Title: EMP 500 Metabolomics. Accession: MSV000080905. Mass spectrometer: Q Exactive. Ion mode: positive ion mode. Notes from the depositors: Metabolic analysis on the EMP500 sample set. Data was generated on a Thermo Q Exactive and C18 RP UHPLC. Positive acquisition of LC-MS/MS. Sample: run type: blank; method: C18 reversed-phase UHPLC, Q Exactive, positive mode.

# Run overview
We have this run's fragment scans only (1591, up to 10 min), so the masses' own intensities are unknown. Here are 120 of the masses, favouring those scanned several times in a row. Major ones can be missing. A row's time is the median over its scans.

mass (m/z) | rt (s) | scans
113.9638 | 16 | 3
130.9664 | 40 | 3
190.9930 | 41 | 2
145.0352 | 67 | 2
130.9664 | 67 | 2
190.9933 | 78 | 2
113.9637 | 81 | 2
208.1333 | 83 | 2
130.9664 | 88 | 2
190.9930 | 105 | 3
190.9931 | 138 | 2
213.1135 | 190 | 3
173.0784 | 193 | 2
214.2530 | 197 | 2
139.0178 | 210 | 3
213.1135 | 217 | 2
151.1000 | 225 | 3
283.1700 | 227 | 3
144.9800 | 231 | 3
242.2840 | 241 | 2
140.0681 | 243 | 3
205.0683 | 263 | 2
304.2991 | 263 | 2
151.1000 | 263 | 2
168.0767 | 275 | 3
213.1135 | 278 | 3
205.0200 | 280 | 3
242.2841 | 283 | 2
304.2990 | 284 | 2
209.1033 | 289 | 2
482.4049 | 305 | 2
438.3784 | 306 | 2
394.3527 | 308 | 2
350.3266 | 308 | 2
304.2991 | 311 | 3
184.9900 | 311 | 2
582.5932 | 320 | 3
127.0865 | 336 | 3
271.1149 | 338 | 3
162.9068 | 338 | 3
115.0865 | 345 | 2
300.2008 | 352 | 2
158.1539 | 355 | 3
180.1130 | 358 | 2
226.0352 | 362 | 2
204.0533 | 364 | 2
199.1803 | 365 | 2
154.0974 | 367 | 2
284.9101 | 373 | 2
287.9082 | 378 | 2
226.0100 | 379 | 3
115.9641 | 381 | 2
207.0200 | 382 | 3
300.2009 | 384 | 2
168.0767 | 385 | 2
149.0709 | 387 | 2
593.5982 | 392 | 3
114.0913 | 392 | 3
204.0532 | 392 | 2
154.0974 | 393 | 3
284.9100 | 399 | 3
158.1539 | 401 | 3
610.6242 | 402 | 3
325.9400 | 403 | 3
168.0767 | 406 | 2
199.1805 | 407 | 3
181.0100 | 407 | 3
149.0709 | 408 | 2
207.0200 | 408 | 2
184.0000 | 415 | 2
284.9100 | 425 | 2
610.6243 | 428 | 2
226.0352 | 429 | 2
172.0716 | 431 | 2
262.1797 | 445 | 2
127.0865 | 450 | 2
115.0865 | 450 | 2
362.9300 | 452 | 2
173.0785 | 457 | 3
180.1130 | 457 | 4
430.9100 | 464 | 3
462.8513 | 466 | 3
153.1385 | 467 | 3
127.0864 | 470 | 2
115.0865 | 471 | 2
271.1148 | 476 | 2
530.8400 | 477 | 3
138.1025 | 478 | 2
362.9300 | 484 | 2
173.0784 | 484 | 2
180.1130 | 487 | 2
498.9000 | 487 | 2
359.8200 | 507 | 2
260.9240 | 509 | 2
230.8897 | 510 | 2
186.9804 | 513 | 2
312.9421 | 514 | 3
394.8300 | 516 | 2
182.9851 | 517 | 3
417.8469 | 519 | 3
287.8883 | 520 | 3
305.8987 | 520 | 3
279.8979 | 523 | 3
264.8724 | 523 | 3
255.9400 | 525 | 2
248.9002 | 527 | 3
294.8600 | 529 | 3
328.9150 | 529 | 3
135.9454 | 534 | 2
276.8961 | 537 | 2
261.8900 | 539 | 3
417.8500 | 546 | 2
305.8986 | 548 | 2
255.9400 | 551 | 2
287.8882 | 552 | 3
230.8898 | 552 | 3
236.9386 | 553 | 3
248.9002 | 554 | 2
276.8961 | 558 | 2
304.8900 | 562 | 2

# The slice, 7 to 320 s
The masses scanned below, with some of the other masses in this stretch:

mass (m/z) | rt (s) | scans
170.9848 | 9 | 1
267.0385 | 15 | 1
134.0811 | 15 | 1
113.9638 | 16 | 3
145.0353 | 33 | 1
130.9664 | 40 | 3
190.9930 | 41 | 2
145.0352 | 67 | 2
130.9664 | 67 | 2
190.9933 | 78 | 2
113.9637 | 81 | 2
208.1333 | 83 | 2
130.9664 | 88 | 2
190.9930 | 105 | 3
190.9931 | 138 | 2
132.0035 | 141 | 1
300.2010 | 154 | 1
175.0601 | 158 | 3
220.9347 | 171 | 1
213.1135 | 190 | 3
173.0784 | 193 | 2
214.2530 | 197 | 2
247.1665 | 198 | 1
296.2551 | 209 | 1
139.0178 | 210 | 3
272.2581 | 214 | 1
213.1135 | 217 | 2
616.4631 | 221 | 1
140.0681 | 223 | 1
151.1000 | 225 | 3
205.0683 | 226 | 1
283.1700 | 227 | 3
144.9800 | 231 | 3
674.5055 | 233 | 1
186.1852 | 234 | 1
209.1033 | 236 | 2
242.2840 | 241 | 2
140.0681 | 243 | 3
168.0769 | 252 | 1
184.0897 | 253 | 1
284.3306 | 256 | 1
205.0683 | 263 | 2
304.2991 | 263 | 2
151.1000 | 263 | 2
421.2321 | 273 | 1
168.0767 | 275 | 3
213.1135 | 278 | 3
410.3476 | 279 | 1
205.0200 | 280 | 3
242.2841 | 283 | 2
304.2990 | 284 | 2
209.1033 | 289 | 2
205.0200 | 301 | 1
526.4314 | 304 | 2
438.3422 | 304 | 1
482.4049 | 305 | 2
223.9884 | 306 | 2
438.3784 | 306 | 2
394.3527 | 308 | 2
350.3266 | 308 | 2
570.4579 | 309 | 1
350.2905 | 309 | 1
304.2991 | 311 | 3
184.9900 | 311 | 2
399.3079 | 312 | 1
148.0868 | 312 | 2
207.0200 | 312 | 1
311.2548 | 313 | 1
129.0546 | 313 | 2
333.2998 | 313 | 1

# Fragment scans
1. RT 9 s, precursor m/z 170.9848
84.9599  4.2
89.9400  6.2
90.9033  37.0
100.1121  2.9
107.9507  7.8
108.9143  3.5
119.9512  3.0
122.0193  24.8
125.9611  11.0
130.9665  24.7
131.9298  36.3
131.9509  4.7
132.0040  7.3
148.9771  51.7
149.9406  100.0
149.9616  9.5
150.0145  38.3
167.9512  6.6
Likely inorganic or metal-containing ion. Estimated probability 0.80.

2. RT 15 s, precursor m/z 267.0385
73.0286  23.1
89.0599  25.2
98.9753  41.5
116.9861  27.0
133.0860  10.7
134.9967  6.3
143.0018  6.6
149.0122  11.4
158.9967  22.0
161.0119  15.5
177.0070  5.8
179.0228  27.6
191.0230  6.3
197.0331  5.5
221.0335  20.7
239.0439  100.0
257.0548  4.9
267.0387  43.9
Likely metal adduct ion. Estimated probability 0.75.

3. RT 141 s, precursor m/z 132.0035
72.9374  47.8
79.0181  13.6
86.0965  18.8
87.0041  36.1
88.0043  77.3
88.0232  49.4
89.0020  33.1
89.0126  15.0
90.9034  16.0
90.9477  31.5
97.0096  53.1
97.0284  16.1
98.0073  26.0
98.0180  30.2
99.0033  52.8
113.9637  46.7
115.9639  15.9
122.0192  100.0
No confident match or formula.

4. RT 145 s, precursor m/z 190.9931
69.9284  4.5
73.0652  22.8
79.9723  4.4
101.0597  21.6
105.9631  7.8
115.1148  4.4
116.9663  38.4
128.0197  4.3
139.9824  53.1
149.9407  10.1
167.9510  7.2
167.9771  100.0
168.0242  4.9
Likely inorganic or metal-containing ion. Estimated probability 0.80.

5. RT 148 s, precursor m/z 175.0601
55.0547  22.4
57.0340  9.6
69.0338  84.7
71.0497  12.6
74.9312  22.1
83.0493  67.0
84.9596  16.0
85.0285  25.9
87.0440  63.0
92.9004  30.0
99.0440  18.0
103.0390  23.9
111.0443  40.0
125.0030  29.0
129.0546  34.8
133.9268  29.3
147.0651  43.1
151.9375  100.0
Composition C7H11O5+; not identified further. Estimated probability 0.99.
Candidates, with the chance of each:
O=COC1COC2C(O)COC12 as [M+H]+: 29%
O=COC(CO)C1OCC(O)C1O as [M+H-H2O]+: 6%
[2-(3,4-dihydroxyoxolan-2-yl)-2-hydroxyethyl] formate, O=COCC(O)C1OCC(O)C1O as [M+H-H2O]+: 3%
something else: 62%
Annotated peaks:
147.0651 = C6H11O4+ (loss of CO)
129.0546 = C6H9O3+ (loss of CH2O2)
111.0443 = C6H7O2+ (loss of CH2O2 + H2O)
103.0390 = C4H7O3+ (loss of C3H4O2)
99.0440 = C5H7O2+ (loss of C2H4O3)
87.0440 = C4H7O2+ (loss of C3H4O3)
85.0285 = C4H5O2+ (loss of C3H6O3)
83.0493 = C5H7O+ (loss of C2H4O4)
71.0497 = C4H7O+
69.0338 = C4H5O+
57.0340 = C3H5O+
55.0547 = C4H7+

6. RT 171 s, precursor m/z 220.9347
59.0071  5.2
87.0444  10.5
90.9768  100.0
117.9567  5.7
Likely inorganic or metal-containing ion. Estimated probability 0.65.

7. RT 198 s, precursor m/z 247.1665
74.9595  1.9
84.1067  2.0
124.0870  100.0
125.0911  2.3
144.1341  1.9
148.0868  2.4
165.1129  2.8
Best ion formula, uncertain: C12H19N6+. Estimated probability 0.74.
Annotated peaks:
124.0870 = C6H10N3+

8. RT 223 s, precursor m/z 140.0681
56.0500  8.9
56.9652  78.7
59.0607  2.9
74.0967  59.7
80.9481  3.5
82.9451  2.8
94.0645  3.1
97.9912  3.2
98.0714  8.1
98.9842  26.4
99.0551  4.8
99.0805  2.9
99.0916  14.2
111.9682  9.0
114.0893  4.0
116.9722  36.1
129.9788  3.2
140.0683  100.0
By mass alone: 99.0551 C4H7N2O+, 98.0714 C4H8N3+, 56.0500 C3H6N+.

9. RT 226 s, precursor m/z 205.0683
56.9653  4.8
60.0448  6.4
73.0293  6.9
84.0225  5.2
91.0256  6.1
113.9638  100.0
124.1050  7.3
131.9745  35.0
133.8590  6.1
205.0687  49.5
Composition C6H14NaO6+; not identified further. This ion alone may not settle the call. Much of the strong signal is not assigned to this ion.

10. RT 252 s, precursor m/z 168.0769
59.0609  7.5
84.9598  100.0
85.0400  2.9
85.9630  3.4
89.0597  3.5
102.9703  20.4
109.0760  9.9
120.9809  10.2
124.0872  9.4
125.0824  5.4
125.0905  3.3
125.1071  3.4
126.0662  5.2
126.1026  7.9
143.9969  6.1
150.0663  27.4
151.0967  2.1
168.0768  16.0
Best ion formula, uncertain: C7H10N3O2+. Much of the strong signal is not assigned to this ion.

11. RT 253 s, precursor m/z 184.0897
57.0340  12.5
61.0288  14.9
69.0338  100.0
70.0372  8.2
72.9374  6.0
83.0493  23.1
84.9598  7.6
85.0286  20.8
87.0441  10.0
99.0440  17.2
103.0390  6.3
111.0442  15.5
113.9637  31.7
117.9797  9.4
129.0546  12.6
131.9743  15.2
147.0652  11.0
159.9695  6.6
[M+H]+ of C6H14O6; probably Mannitol, OCC(O)C(O)C(O)C(O)CO or a near isomer. What was isolated is the M+1 isotope of that ion. Estimated probability 0.75.

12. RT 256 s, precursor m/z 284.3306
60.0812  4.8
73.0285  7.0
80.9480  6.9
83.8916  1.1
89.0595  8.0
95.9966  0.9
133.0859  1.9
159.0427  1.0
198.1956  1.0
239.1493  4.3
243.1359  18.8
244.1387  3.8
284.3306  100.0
Best ion formula, uncertain: C19H42N+.

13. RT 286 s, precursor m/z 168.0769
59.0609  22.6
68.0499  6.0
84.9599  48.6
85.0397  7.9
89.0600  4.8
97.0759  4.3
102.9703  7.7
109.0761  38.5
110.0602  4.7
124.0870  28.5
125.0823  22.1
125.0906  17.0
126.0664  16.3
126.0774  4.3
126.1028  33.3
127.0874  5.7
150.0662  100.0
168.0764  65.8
Best ion formula, uncertain: C7H10N3O2+. Estimated probability 0.70.
Annotated peaks:
168.0764 = C7H10N3O2+ precursor
150.0662 = C7H8N3O+ (loss of H2O)
126.0664 = C5H8N3O+ (loss of C2H2O)
124.0870 = C6H10N3+ (loss of CO2)
110.0602 = C6H8NO+ (loss of CH2N2O)
109.0761 = C6H9N2+ (loss of CHNO2)
97.0759 = C5H9N2+ (loss of C2HNO2)
85.0397 = C3H5N2O+ (loss of C4H5NO)
68.0499 = C4H6N+
59.0609 = C2H7N2+

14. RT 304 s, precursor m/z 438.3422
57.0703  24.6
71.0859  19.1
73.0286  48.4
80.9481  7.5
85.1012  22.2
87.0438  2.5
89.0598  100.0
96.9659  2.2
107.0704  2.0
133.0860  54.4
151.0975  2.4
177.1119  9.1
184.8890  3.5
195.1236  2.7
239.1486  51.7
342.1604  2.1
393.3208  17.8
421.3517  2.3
Likely formula C22H44O7 ([M+NH4]+, ion C22H48NO7+). Estimated probability 0.85. Class: Carboxylic acids and derivatives.
Annotated peaks:
393.3208 = C21H45O6+ (loss of CH3NO)
239.1486 = C10H23O6+
177.1119 = C8H17O4+
133.0860 = C6H13O3+
89.0598 = C4H9O2+
85.1012 = C6H13+
73.0286 = C3H5O2+
71.0859 = C5H11+
57.0703 = C4H9+

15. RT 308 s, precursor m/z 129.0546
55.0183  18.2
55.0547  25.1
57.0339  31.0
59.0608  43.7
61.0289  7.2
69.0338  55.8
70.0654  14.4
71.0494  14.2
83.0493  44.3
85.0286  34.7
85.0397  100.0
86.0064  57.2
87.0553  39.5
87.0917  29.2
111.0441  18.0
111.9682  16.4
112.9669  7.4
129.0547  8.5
Losses from the precursor: H2O to 111.0441, CH2O2 to 83.0493, C2H4O2 to 69.0338, C2H2O3 to 55.0547. By mass alone: 111.0441 C6H7O2+, 87.0553 C3H7N2O+, 85.0397 C3H5N2O+, 85.0286 C4H5O2+, 83.0493 C5H7O+, 71.0494 C4H7O+, 69.0338 C4H5O+, 61.0289 C2H5O2+, 59.0608 C2H7N2+, 57.0339 C3H5O+, 55.0547 C4H7+, 55.0183 C3H3O+.

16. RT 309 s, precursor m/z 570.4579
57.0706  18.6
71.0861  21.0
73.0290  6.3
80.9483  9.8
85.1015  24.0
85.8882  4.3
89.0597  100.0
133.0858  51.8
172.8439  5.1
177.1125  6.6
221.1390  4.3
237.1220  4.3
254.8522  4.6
[M+NH4]+ of C29H60O9; a weak lead is CCCCCCCCCCCCCOCCOCCOCCOCCOCCOCCOCCOCCO or something close to it. Estimated probability 0.54. Class: Organooxygen compounds.
Annotated peaks:
221.1390 = C10H21O5+
177.1125 = C8H17O4+
133.0858 = C6H13O3+
89.0597 = C4H9O2+
85.1015 = C6H13+
73.0290 = C3H5O2+
71.0861 = C5H11+
57.0706 = C4H9+

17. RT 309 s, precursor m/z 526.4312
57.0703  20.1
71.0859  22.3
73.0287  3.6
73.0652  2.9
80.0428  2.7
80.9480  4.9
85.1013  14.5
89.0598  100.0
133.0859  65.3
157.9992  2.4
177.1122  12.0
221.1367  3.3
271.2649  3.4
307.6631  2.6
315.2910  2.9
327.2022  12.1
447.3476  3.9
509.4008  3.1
[M+NH4]+ of C27H56O8; a weak lead is CCCCCCCCCCCCCOCCOCCOCCOCCOCCOCCOCCO or something close to it. Estimated probability 0.70. Class: Organooxygen compounds.
Annotated peaks:
327.2022 = C14H31O8+
85.1013 = C6H13+
71.0859 = C5H11+
57.0703 = C4H9+

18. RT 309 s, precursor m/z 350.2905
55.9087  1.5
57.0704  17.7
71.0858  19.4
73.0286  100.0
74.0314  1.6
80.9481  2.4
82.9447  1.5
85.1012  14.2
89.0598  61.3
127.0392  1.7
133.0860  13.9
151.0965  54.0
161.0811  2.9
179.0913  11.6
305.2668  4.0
Likely formula C18H36O5 ([M+NH4]+, ion C18H40NO5+). Estimated probability 0.86. Class: Carboxylic acids and derivatives.
Candidates for C18H36O5 [M+NH4]+, with the chance of each:
CCCCCCCCCCCOCCOCCOCCOC=O (in silico): 19%
something else: 81%
Annotated peaks:
179.0913 = C7H15O5+
151.0965 = C6H15O4+
85.1012 = C6H13+
73.0286 = C3H5O2+
71.0858 = C5H11+
57.0704 = C4H9+

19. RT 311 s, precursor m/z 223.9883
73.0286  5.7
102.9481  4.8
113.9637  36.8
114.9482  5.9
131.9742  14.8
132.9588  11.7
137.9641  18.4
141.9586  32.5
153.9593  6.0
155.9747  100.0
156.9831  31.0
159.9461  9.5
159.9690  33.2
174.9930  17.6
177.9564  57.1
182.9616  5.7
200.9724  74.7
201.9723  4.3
Likely inorganic or metal-containing ion. Estimated probability 0.80.

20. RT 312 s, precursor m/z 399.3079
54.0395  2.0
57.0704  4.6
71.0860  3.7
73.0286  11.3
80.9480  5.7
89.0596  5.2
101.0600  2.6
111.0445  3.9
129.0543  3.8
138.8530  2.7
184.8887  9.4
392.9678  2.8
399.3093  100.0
[M+Na]+ of C21H44O5; a weak lead is 2-[2-[2-(2-tridecoxyethoxy)ethoxy]ethoxy]ethanol, CCCCCCCCCCCCCOCCOCCOCCOCCO or something close to it. Estimated probability 0.53. Class: Organooxygen compounds. This ion alone may not settle the call.
Annotated peaks:
399.3093 = C21H44NaO5+ precursor
129.0543 = C6H9O3+
111.0445 = C6H7O2+
101.0600 = C5H9O2+
73.0286 = C3H5O2+
71.0860 = C5H11+
57.0704 = C4H9+

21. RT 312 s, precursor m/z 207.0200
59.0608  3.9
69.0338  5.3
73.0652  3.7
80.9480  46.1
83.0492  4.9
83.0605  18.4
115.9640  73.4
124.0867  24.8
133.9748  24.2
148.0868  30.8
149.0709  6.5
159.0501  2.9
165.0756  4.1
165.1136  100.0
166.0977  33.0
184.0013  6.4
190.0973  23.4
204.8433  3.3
By mass alone: 69.0338 C4H5O+.

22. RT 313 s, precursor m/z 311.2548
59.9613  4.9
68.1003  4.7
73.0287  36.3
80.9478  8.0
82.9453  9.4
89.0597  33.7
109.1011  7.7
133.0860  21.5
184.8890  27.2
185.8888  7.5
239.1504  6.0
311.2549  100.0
Best ion formula, uncertain: C17H36NaO3+. This ion alone may not settle the call. Estimated probability 0.61.
Annotated peaks:
311.2549 = C17H36NaO3+ precursor
109.1011 = C8H13+
73.0287 = C3H5O2+

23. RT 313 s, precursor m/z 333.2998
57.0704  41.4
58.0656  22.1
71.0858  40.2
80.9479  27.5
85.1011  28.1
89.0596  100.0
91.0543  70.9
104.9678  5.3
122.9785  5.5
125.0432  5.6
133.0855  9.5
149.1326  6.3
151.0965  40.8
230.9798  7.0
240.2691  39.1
[M+H]+ of C19H40O4; a weak lead is 2-[2-(2-tridecoxyethoxy)ethoxy]ethanol, CCCCCCCCCCCCCOCCOCCOCCO or something close to it. Estimated probability 0.55. Class: Organooxygen compounds.
Annotated peaks:
151.0965 = C6H15O4+
149.1326 = C11H17+
91.0543 = C7H7+
85.1011 = C6H13+
71.0858 = C5H11+
57.0704 = C4H9+

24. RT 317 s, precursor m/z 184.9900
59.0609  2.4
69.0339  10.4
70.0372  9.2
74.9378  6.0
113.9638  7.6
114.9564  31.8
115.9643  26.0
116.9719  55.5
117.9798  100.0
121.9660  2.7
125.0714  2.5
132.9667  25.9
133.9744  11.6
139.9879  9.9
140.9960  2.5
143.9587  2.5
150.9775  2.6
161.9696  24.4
Likely inorganic or metal-containing ion. Estimated probability 0.80.

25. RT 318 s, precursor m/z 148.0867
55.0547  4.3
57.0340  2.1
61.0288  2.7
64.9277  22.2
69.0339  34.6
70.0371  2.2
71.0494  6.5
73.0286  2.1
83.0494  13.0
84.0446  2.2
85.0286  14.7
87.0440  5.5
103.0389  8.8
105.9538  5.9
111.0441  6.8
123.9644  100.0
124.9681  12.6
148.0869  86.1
Best ion formula, uncertain: C8H10N3+. This scan alone may not settle the call. Much of the strong signal is not assigned to this ion.

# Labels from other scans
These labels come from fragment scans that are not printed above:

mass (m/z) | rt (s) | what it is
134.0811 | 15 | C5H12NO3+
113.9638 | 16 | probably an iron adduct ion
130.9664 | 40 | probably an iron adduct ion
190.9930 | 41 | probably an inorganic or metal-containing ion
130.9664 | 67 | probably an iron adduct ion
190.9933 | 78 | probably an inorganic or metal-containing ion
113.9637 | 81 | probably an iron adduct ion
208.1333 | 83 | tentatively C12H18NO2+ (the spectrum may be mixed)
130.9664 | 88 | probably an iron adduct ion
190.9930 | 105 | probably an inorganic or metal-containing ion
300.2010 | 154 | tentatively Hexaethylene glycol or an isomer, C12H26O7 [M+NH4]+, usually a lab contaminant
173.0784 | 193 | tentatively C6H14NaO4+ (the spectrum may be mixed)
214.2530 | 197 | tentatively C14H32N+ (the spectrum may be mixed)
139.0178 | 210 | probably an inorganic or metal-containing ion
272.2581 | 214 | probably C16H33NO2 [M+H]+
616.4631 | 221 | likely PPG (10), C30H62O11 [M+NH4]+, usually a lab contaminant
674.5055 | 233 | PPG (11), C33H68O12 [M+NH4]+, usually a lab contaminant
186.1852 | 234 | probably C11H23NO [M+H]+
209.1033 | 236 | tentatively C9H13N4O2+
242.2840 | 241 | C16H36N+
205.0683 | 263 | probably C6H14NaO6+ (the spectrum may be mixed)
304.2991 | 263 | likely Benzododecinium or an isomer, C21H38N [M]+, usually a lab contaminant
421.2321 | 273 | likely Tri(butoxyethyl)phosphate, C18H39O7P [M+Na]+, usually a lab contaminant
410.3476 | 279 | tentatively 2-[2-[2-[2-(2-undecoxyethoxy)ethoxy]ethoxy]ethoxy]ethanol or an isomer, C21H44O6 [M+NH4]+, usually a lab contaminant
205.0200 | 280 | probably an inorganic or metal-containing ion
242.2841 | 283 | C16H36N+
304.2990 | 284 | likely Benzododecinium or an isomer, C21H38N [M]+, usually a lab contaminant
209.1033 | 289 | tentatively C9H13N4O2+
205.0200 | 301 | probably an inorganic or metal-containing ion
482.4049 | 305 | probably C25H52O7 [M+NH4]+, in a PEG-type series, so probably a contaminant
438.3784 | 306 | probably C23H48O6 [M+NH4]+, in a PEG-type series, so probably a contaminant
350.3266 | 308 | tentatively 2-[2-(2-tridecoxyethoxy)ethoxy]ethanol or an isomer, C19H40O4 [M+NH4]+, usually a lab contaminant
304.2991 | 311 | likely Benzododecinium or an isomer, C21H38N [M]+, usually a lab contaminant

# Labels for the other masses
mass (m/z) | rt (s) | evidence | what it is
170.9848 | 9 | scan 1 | probably an inorganic or metal-containing ion
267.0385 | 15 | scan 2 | probably a metal adduct ion
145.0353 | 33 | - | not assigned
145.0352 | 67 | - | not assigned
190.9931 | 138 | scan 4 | probably an inorganic or metal-containing ion
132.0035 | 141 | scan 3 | not assigned
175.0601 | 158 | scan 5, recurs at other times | C7H11O5+ (perhaps background, or a peak's tail)
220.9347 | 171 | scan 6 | probably an inorganic or metal-containing ion
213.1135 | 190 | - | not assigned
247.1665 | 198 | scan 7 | tentatively C12H19N6+
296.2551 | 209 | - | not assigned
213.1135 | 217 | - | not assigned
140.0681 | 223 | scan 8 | not assigned
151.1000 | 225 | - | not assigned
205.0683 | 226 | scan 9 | probably C6H14NaO6+ (the spectrum may be mixed)
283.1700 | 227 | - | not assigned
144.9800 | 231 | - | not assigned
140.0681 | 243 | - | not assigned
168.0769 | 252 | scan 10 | tentatively C7H10N3O2+ (the spectrum may be mixed)
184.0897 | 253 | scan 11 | perhaps an isotope peak of C6H15O6+
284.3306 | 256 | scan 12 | tentatively C19H42N+
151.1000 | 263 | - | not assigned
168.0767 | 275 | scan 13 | tentatively C7H10N3O2+
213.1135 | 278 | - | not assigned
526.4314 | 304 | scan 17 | tentatively CCCCCCCCCCCCCOCCOCCOCCOCCOCCOCCOCCO or an isomer, C27H56O8 [M+NH4]+, usually a lab contaminant
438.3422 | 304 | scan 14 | probably C22H44O7 [M+NH4]+, in a PEG-type series, so probably a contaminant
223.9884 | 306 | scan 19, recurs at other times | probably an inorganic or metal-containing ion (perhaps background, or a peak's tail)
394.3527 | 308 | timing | probably [M+NH4]+ of the molecule that gives 399.3079 (C21H44O5), usually a lab contaminant
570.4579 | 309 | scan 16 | tentatively CCCCCCCCCCCCCOCCOCCOCCOCCOCCOCCOCCOCCO or an isomer, C29H60O9 [M+NH4]+, usually a lab contaminant
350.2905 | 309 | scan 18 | probably C18H36O5 [M+NH4]+, in a PEG-type series, so probably a contaminant
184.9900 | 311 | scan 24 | probably an inorganic or metal-containing ion
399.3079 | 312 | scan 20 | tentatively 2-[2-[2-(2-tridecoxyethoxy)ethoxy]ethoxy]ethanol or an isomer, C21H44O5 [M+Na]+, usually a lab contaminant
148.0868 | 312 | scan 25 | tentatively C8H10N3+ (the spectrum may be mixed)
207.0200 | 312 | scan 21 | not assigned
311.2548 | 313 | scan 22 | tentatively C17H36NaO3+
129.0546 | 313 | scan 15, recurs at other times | not assigned (perhaps background, or a peak's tail)
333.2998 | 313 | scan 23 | tentatively 2-[2-(2-tridecoxyethoxy)ethoxy]ethanol or an isomer, C19H40O4 [M+H]+, usually a lab contaminant

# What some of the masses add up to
- At 312 s, 2 masses probably come from one molecule, tentatively 2-[2-[2-(2-tridecoxyethoxy)ethoxy]ethoxy]ethanol or an isomer (C21H44O5), usually a lab contaminant: 399.3079 [M+Na]+ and 394.3527 [M+NH4]+.